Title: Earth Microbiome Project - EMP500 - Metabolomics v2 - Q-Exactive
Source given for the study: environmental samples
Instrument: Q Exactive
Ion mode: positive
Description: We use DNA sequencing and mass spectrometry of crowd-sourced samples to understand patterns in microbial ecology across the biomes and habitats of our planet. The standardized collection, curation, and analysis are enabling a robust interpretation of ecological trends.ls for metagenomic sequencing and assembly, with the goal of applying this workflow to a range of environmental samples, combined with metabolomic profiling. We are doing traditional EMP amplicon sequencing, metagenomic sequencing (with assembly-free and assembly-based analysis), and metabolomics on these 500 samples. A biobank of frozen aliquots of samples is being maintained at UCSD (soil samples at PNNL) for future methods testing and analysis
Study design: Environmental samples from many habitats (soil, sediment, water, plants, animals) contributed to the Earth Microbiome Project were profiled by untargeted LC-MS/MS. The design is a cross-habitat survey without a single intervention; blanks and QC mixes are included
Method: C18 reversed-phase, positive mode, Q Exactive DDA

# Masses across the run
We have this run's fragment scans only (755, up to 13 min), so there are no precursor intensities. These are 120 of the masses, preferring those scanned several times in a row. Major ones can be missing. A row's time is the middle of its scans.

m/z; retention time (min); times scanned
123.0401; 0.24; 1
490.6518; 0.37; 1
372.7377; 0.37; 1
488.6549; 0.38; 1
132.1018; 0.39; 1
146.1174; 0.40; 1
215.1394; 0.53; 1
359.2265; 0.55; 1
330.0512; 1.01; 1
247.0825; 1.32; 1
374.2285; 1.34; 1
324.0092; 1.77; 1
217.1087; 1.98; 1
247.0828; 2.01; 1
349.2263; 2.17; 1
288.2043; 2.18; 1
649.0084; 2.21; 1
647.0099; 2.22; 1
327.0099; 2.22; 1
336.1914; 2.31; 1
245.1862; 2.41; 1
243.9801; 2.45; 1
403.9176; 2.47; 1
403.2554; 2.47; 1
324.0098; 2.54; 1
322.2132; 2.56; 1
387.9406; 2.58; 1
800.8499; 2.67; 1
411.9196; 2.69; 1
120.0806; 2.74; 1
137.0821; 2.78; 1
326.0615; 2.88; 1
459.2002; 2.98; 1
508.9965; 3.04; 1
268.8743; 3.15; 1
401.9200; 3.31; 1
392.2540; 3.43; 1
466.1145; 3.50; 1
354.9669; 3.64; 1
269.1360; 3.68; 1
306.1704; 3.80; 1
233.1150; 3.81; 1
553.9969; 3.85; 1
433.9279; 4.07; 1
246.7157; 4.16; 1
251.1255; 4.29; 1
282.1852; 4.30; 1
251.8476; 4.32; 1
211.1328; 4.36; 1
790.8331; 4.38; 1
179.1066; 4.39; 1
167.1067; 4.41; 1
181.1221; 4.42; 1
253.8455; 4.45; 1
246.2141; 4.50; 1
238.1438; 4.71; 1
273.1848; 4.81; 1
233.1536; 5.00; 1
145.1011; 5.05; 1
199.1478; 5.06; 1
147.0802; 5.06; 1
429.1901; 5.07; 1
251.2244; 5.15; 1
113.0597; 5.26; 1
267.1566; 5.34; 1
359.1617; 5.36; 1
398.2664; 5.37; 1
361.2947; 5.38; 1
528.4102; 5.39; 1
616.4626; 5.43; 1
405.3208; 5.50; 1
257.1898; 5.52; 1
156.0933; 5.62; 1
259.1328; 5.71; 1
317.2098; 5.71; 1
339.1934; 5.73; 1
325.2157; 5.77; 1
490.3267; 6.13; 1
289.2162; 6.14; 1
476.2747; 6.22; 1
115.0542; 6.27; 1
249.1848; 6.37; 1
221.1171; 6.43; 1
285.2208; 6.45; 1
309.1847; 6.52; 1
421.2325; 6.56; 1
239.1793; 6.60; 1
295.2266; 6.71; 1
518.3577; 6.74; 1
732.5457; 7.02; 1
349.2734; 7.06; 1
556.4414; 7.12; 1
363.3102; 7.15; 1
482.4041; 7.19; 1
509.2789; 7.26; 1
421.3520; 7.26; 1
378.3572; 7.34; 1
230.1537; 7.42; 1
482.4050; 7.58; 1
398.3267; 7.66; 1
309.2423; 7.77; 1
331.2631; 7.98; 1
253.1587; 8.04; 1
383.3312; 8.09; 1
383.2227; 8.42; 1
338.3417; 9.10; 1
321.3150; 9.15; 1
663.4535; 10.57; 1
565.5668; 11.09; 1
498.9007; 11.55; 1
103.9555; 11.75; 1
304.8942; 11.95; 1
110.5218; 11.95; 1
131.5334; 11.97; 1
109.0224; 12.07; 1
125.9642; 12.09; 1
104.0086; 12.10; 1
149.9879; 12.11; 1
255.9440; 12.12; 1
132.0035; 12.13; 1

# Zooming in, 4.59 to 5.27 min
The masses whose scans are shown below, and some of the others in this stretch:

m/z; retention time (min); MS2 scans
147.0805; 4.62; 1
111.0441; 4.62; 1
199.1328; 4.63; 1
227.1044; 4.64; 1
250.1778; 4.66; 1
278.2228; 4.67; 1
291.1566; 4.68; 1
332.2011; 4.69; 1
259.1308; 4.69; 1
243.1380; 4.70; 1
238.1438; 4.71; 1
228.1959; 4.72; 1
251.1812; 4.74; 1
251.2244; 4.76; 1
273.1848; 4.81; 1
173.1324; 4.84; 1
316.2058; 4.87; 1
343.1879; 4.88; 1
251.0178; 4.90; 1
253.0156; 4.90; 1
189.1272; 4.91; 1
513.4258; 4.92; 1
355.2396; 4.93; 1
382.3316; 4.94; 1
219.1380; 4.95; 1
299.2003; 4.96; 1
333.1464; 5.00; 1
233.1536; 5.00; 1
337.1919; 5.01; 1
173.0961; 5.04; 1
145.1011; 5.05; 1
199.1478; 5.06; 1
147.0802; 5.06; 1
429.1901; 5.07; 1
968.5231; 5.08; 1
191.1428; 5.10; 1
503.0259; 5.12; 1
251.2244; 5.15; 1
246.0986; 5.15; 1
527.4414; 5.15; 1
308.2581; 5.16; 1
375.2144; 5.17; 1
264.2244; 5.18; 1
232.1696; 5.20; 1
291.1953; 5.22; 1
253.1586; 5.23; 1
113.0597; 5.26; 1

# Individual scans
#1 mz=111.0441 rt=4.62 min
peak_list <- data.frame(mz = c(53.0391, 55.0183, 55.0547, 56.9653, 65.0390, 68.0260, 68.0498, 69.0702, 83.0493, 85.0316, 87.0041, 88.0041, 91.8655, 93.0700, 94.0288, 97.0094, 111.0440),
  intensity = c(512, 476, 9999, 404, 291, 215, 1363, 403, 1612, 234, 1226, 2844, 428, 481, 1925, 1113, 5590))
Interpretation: Ion C6H7O2+, likely [M+H]+ of C6H6O2; structure open. Confidence 0.70.
Chance of each structure for C6H6O2 [M+H]+:
  5-Methylfurfural, Cc1ccc(C=O)o1 (27%)
  Hydroquinone, Oc1ccc(O)cc1 (7%)
  2H-pyran-4-carbaldehyde, O=CC1=CCOC=C1 (3%)
  none of these (63%)
Fragment ions:
  111.0440 C6H7O2+ (precursor)
  83.0493 C5H7O+ (CO lost)
  55.0547 C4H7+ (C2O2 lost)
  55.0183 C3H3O+ (C3H4O lost)
  53.0391 C4H5+ (C2H2O2 lost)

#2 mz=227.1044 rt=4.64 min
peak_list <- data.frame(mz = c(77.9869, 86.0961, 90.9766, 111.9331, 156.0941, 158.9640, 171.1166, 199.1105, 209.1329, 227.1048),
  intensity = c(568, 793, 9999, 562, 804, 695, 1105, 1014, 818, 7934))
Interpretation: Composition C13H16NaO2+; not identified further. Another ion of the same compound would help confirm this.

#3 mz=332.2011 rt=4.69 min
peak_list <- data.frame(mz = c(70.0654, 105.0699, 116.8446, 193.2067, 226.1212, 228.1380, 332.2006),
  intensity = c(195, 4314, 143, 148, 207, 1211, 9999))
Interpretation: Tentative composition C23H26NO+. Confidence 0.76.
Chance of each structure for C23H25NO [M+H]+:
  2-[1-phenyl-3-(1-phenylethylamino)propyl]phenol, CC(NCCC(c1ccccc1)c1ccccc1O)c1ccccc1 (21%)
  Cc1ccc(COc2ccc(CNCCc3ccccc3)cc2)cc1 (9%)
  Cc1cccc(COc2ccc(CNCCc3ccccc3)cc2)c1 (5%)
  none of these (65%)
Fragment ions:
  332.2006 C23H26NO+ (precursor)
  228.1380 C15H18NO+ (C8H8 lost)
  105.0699 C8H9+
  70.0654 C4H8N+

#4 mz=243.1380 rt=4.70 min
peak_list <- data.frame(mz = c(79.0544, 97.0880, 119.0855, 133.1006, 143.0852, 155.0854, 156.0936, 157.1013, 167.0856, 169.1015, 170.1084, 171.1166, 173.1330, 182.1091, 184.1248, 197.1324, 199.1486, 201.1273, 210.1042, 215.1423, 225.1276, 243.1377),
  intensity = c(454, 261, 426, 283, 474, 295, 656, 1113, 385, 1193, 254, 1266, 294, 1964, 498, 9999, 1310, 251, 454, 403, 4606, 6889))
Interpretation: Composition C16H19O2+; not identified further. Confidence 1.00.
Fragment ions:
  243.1377 C16H19O2+ (precursor)
  225.1276 C16H17O+ (H2O lost)
  215.1423 C15H19O+ (CO lost)
  199.1486 C15H19+ (CO2 lost)
  197.1324 C15H17+ (CH2O2 lost)
  182.1091 C14H14+•
  171.1166 C13H15+ (C3H4O2 lost)
  169.1015 C13H13+ (C3H6O2 lost)
  157.1013 C12H13+ (C4H6O2 lost)
  143.0852 C11H11+ (C5H8O2 lost)
  119.0855 C9H11+ (C7H8O2 lost)
  79.0544 C6H7+ (C10H12O2 lost)

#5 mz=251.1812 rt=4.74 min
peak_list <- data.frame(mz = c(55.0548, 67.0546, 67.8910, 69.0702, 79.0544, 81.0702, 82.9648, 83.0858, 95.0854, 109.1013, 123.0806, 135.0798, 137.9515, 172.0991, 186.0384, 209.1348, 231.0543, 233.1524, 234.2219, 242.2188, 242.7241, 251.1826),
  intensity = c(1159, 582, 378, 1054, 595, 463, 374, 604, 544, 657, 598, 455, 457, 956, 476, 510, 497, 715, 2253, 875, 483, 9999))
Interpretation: Losses from the precursor: C3H6 to 209.1348. Small ions: 109.1013 C8H13+, 95.0854 C7H11+, 83.0858 C6H11+, 81.0702 C6H9+, 79.0544 C6H7+, 69.0702 C5H9+, 67.0546 C5H7+. No formula scored well. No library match.

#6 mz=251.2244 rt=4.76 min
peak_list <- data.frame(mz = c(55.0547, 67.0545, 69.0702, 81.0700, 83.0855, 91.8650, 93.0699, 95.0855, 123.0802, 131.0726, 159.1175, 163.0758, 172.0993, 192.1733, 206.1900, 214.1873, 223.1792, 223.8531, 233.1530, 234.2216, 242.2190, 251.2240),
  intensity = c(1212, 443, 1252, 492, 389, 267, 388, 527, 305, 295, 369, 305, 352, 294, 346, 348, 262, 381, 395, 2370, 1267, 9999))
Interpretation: No formula scored well. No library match.

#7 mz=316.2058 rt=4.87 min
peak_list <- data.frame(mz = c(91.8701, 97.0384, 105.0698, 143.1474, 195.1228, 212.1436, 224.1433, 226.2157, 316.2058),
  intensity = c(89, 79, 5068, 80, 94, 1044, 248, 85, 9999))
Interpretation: Composition C23H26N+; not identified further. Confidence 1.00.
Fragment ions:
  316.2058 C23H26N+ (precursor)
  224.1433 C16H18N+ (C7H8 lost)
  212.1436 C15H18N+ (C8H8 lost)
  105.0698 C8H9+

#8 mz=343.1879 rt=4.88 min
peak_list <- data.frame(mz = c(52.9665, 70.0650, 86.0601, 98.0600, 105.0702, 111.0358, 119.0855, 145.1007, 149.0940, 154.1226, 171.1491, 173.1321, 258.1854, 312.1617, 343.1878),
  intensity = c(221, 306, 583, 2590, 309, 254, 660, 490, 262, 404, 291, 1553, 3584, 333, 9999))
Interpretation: Composition C19H28NaO4+; not identified further. Another ion of the same compound would help confirm this.

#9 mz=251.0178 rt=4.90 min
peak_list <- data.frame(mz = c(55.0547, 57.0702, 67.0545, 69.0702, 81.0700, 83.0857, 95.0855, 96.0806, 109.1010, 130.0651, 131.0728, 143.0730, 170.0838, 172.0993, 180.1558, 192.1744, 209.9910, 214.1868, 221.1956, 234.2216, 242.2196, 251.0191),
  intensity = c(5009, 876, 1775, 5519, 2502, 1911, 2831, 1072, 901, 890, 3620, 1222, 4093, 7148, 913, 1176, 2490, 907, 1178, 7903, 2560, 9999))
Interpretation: Tentative composition C11H12BrN2+. A better scan would help confirm this. Confidence 0.74.
Fragment ions:
  251.0191 C11H12BrN2+ (precursor)
  209.9910 C9H9BrN+ (C2H3N lost)
  172.0993 C11H12N2+•
  143.0730 C10H9N+•
  131.0728 C9H9N+•
  130.0651 C9H8N+ (C2H4BrN lost)
  96.0806 C6H10N+ (C5H2BrN lost)
  95.0855 C7H11+ (C4HBrN2 lost)
  81.0700 C6H9+ (C5H3BrN2 lost)
  69.0702 C5H9+ (C6H3BrN2 lost)
  67.0545 C5H7+ (C6H5BrN2 lost)
  57.0702 C4H9+ (C7H3BrN2 lost)
  55.0547 C4H7+ (C7H5BrN2 lost)

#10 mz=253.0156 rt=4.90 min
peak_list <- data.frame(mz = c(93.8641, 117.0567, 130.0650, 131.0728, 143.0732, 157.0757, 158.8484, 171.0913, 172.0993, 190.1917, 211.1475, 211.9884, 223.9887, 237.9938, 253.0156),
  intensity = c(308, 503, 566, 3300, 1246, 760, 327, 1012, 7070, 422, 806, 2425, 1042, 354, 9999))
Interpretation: No formula scored well. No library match.

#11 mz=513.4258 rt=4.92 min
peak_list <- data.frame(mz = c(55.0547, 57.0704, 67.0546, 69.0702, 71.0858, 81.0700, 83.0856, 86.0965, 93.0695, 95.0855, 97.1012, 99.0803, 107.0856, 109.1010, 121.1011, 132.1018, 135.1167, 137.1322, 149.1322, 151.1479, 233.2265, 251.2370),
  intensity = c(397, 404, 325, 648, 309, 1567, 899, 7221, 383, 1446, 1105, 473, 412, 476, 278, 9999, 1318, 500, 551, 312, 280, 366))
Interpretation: Composition C29H57N2O5+; not identified further. Confidence 0.94. Class: Carboxylic acids and derivatives.
Fragment ions:
  149.1322 C11H17+
  137.1322 C10H17+
  135.1167 C10H15+
  132.1018 C6H14NO2+
  109.1010 C8H13+
  107.0856 C8H11+
  99.0803 C6H11O+
  97.1012 C7H13+
  95.0855 C7H11+
  86.0965 C5H12N+
  83.0856 C6H11+
  81.0700 C6H9+
  69.0702 C5H9+
  57.0704 C4H9+

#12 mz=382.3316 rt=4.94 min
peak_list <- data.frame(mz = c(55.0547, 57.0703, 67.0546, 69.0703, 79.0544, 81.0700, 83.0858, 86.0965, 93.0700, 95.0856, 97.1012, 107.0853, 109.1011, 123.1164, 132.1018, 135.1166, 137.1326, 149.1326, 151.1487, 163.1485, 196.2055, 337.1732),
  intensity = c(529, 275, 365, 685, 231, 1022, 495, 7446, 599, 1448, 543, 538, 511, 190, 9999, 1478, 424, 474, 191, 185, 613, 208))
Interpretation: Ion C23H44NO3+, likely [M+H]+ of C23H43NO3; structure open. Confidence 0.93. Class: Carboxylic acids and derivatives.
Fragment ions:
  196.2055 C13H26N+ (C10H18O3 lost)
  149.1326 C11H17+
  137.1326 C10H17+
  135.1166 C10H15+
  132.1018 C6H14NO2+
  109.1011 C8H13+
  107.0853 C8H11+
  97.1012 C7H13+
  95.0856 C7H11+
  93.0700 C7H9+
  86.0965 C5H12N+
  83.0858 C6H11+
  81.0700 C6H9+
  69.0703 C5H9+
  55.0547 C4H7+

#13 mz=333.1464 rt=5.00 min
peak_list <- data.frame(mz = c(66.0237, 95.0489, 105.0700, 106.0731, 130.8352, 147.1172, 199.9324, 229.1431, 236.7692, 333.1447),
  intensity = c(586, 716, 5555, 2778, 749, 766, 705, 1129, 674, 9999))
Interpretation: Tentative composition C17H26KO4+. Another ion of the same compound would help confirm this. Confidence 0.59.
Fragment ions:
  333.1447 C17H26KO4+ (precursor)
  229.1431 C12H21O4+ (C5H5K lost)
  147.1172 C11H15+ (C6H11KO4 lost)
  105.0700 C8H9+
  95.0489 C6H7O+

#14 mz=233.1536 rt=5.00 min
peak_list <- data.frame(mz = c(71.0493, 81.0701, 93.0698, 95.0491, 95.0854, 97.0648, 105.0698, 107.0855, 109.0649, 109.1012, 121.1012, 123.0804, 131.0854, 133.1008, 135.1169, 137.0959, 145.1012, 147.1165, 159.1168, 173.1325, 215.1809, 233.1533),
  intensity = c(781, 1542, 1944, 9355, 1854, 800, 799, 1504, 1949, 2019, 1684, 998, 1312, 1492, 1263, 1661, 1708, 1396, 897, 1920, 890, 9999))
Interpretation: Composition C15H21O2+; not identified further. Confidence 1.00.
Fragment ions:
  233.1533 C15H21O2+ (precursor)
  173.1325 C13H17+ (C2H4O2 lost)
  159.1168 C12H15+ (C3H6O2 lost)
  147.1165 C11H15+ (C4H6O2 lost)
  145.1012 C11H13+ (C4H8O2 lost)
  137.0959 C9H13O+ (C6H8O lost)
  135.1169 C10H15+ (C5H6O2 lost)
  133.1008 C10H13+ (C5H8O2 lost)
  131.0854 C10H11+ (C5H10O2 lost)
  123.0804 C8H11O+ (C7H10O lost)
  121.1012 C9H13+ (C6H8O2 lost)
  109.1012 C8H13+ (C7H8O2 lost)
  109.0649 C7H9O+ (C8H12O lost)
  107.0855 C8H11+ (C7H10O2 lost)
  105.0698 C8H9+ (C7H12O2 lost)
  97.0648 C6H9O+ (C9H12O lost)
  95.0854 C7H11+ (C8H10O2 lost)
  95.0491 C6H7O+ (C9H14O lost)
  93.0698 C7H9+ (C8H12O2 lost)
  81.0701 C6H9+ (C9H12O2 lost)
  71.0493 C4H7O+ (C11H14O lost)

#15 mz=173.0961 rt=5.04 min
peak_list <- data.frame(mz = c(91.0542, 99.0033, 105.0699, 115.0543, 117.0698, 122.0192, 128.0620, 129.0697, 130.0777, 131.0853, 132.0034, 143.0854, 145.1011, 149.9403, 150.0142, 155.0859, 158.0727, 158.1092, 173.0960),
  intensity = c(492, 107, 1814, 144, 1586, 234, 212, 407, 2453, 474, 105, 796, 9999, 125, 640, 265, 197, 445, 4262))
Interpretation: Composition C12H13O+; not identified further. Confidence 1.00.
Fragment ions:
  173.0960 C12H13O+ (precursor)
  145.1011 C11H13+ (CO lost)
  143.0854 C11H11+ (CH2O lost)
  131.0853 C10H11+ (C2H2O lost)
  130.0777 C10H10+•
  129.0697 C10H9+ (C2H4O lost)
  117.0698 C9H9+ (C3H4O lost)
  105.0699 C8H9+ (C4H4O lost)
  91.0542 C7H7+ (C5H6O lost)

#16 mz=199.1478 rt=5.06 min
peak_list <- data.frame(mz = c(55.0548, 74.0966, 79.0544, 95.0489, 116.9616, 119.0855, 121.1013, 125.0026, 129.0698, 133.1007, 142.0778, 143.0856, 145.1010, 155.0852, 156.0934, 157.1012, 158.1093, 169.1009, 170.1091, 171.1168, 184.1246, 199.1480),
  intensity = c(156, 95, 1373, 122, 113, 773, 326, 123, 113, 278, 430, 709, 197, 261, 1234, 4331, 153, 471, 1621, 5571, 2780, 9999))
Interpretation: Composition C15H19+; not identified further. Confidence 1.00.
Fragment ions:
  199.1480 C15H19+ (precursor)
  184.1246 C14H16+•
  171.1168 C13H15+ (C2H4 lost)
  170.1091 C13H14+•
  169.1009 C13H13+ (C2H6 lost)
  157.1012 C12H13+ (C3H6 lost)
  156.0934 C12H12+•
  155.0852 C12H11+ (C3H8 lost)
  143.0856 C11H11+ (C4H8 lost)
  133.1007 C10H13+ (C5H6 lost)
  121.1013 C9H13+ (C6H6 lost)
  119.0855 C9H11+ (C6H8 lost)
  79.0544 C6H7+ (C9H12 lost)

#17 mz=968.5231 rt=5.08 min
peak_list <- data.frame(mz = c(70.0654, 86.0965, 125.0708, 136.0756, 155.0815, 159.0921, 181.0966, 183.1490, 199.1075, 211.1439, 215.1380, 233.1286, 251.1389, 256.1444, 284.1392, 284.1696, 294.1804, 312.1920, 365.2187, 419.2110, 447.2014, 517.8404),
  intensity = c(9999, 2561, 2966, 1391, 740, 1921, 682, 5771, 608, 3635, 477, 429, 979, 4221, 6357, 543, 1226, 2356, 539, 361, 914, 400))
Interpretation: Small ions: 159.0921 C10H11N2+, 155.0815 C7H11N2O2+, 136.0756 C8H10NO+, 125.0708 C6H9N2O+, 86.0965 C5H12N+, 70.0654 C4H8N+. Commonly read as 159.0921 (tryptophan immonium), 86.0965 (leucine or isoleucine immonium), 70.0654 (proline immonium), though other structures fit. No formula scored well. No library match.

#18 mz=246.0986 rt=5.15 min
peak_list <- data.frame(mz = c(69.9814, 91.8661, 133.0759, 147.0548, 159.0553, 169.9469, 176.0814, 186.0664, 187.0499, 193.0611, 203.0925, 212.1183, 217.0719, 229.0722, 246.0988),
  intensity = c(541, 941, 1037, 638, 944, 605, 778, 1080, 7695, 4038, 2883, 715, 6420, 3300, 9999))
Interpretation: Tentatively N=C1NC(=O)C(=C2CCNC(=O)c3[nH]ccc32)N1 (C11H11N5O2, [M+H]+). Confidence 0.58.
Chance of each structure for C11H11N5O2 [M+H]+:
  N=C1NC(=O)C(=C2CCNC(=O)c3[nH]ccc32)N1 (58%)
  NC1=NC(=C2CNC(=O)c3[nH]ccc3C2)C(=O)N1 (6%)
  none of these (36%)
Fragment ions:
  246.0988 C11H12N5O2+ (precursor)
  229.0722 C11H9N4O2+ (NH3 lost)
  217.0719 C10H9N4O2+ (CH3N lost)
  203.0925 C10H11N4O+ (HNCO lost)
  187.0499 C10H7N2O2+ (CH5N3 lost)
  186.0664 C10H8N3O+ (CH4N2O lost)
  176.0814 C9H10N3O+ (C2H2N2O lost)
  159.0553 C9H7N2O+ (C2H5N3O lost)
  147.0548 C8H7N2O+ (C3H5N3O lost)
  133.0759 C8H9N2+ (C3H3N3O2 lost)

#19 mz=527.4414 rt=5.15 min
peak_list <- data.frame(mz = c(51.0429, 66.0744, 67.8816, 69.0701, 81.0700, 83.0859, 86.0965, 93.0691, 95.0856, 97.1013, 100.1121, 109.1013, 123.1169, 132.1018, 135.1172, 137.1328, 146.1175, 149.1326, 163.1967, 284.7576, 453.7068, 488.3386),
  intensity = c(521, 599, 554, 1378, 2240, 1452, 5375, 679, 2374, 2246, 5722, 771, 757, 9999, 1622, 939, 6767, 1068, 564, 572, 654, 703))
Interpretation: Formula candidates: C30H59N2O5+ 0.78. Under C30H59N2O5+: assigned product ions: 149.1326 C11H17+, 146.1175 C7H16NO2+, 137.1328 C10H17+, 135.1172 C10H15+, 132.1018 C6H14NO2+, 123.1169 C9H15+, 109.1013 C8H13+, 100.1121 C6H14N+, 97.1013 C7H13+, 95.0856 C7H11+, 93.0691 C7H9+, 86.0965 C5H12N+, 83.0859 C6H11+, 81.0700 C6H9+, 69.0701 C5H9+. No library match.

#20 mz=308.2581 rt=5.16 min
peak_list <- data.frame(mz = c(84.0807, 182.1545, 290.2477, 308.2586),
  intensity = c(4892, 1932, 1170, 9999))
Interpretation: Ion C19H34NO2+, likely [M+H]+ of C19H33NO2; structure open. Confidence 0.83.
Fragment ions:
  308.2586 C19H34NO2+ (precursor)
  290.2477 C19H32NO+ (H2O lost)
  182.1545 C11H20NO+ (C8H14O lost)
  84.0807 C5H10N+

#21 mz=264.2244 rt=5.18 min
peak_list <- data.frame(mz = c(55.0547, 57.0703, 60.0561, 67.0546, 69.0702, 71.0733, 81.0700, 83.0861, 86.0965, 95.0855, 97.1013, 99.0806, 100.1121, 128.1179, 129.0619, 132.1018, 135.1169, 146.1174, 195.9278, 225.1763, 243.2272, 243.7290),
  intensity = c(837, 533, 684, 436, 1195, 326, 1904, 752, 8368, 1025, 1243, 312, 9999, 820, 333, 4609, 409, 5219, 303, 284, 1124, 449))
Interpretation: Small ions: 57.0703 C4H9+, 55.0547 C4H7+. No formula scored well. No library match.

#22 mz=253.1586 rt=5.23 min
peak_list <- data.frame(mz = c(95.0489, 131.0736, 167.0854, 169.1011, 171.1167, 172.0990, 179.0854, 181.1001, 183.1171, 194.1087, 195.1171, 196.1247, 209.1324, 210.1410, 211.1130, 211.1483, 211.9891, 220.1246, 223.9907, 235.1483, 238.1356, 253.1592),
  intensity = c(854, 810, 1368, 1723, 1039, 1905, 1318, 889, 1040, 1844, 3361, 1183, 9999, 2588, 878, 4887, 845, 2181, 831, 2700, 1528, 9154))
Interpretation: Composition C18H21O+; not identified further. Confidence 0.99.
Fragment ions:
  253.1592 C18H21O+ (precursor)
  238.1356 C17H18O+•
  235.1483 C18H19+ (H2O lost)
  220.1246 C17H16+•
  211.1483 C16H19+ (C2H2O lost)
  210.1410 C16H18+•
  209.1324 C16H17+ (C2H4O lost)
  196.1247 C15H16+•
  195.1171 C15H15+ (C3H6O lost)
  194.1087 C15H14+•
  183.1171 C14H15+ (C4H6O lost)
  179.0854 C14H11+ (C4H10O lost)
  171.1167 C13H15+ (C5H6O lost)
  169.1011 C13H13+ (C5H8O lost)
  167.0854 C13H11+ (C5H10O lost)
  95.0489 C6H7O+ (C12H14 lost)

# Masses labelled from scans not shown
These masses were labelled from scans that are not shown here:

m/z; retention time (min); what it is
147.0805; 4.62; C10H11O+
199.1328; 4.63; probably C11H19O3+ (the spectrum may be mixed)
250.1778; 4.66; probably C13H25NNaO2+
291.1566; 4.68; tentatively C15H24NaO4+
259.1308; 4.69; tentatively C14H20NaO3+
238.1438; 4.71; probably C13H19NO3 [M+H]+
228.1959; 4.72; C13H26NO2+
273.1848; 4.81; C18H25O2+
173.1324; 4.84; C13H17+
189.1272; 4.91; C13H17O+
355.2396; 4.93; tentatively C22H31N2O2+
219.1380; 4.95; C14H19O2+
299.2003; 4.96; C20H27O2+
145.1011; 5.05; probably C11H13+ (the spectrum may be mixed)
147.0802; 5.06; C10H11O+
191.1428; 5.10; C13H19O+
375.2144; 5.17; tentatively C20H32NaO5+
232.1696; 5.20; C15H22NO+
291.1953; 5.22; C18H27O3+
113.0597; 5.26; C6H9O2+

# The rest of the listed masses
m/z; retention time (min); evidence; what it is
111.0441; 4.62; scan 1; probably C6H6O2 [M+H]+
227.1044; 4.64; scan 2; probably C13H16NaO2+
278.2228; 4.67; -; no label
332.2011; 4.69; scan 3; tentatively C23H26NO+
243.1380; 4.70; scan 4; C16H19O2+
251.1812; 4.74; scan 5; no label
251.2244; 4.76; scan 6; no label
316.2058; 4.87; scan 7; C23H26N+
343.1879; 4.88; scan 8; probably C19H28NaO4+
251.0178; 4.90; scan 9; tentatively C11H12BrN2+
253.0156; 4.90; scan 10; no label
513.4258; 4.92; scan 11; C29H57N2O5+
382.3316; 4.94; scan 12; probably C23H43NO3 [M+H]+
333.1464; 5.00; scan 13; tentatively C17H26KO4+
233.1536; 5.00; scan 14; C15H21O2+
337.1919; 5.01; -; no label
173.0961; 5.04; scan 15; C12H13O+
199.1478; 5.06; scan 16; C15H19+
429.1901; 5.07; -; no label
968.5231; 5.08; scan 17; no label
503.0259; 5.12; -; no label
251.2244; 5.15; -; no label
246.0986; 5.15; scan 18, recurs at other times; tentatively N=C1NC(=O)C(=C2CCNC(=O)c3[nH]ccc32)N1, C11H11N5O2 [M+H]+ (perhaps background, or a peak's tail)
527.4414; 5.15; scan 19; no label
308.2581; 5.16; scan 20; probably C19H33NO2 [M+H]+
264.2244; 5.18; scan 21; no label
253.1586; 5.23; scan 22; C18H21O+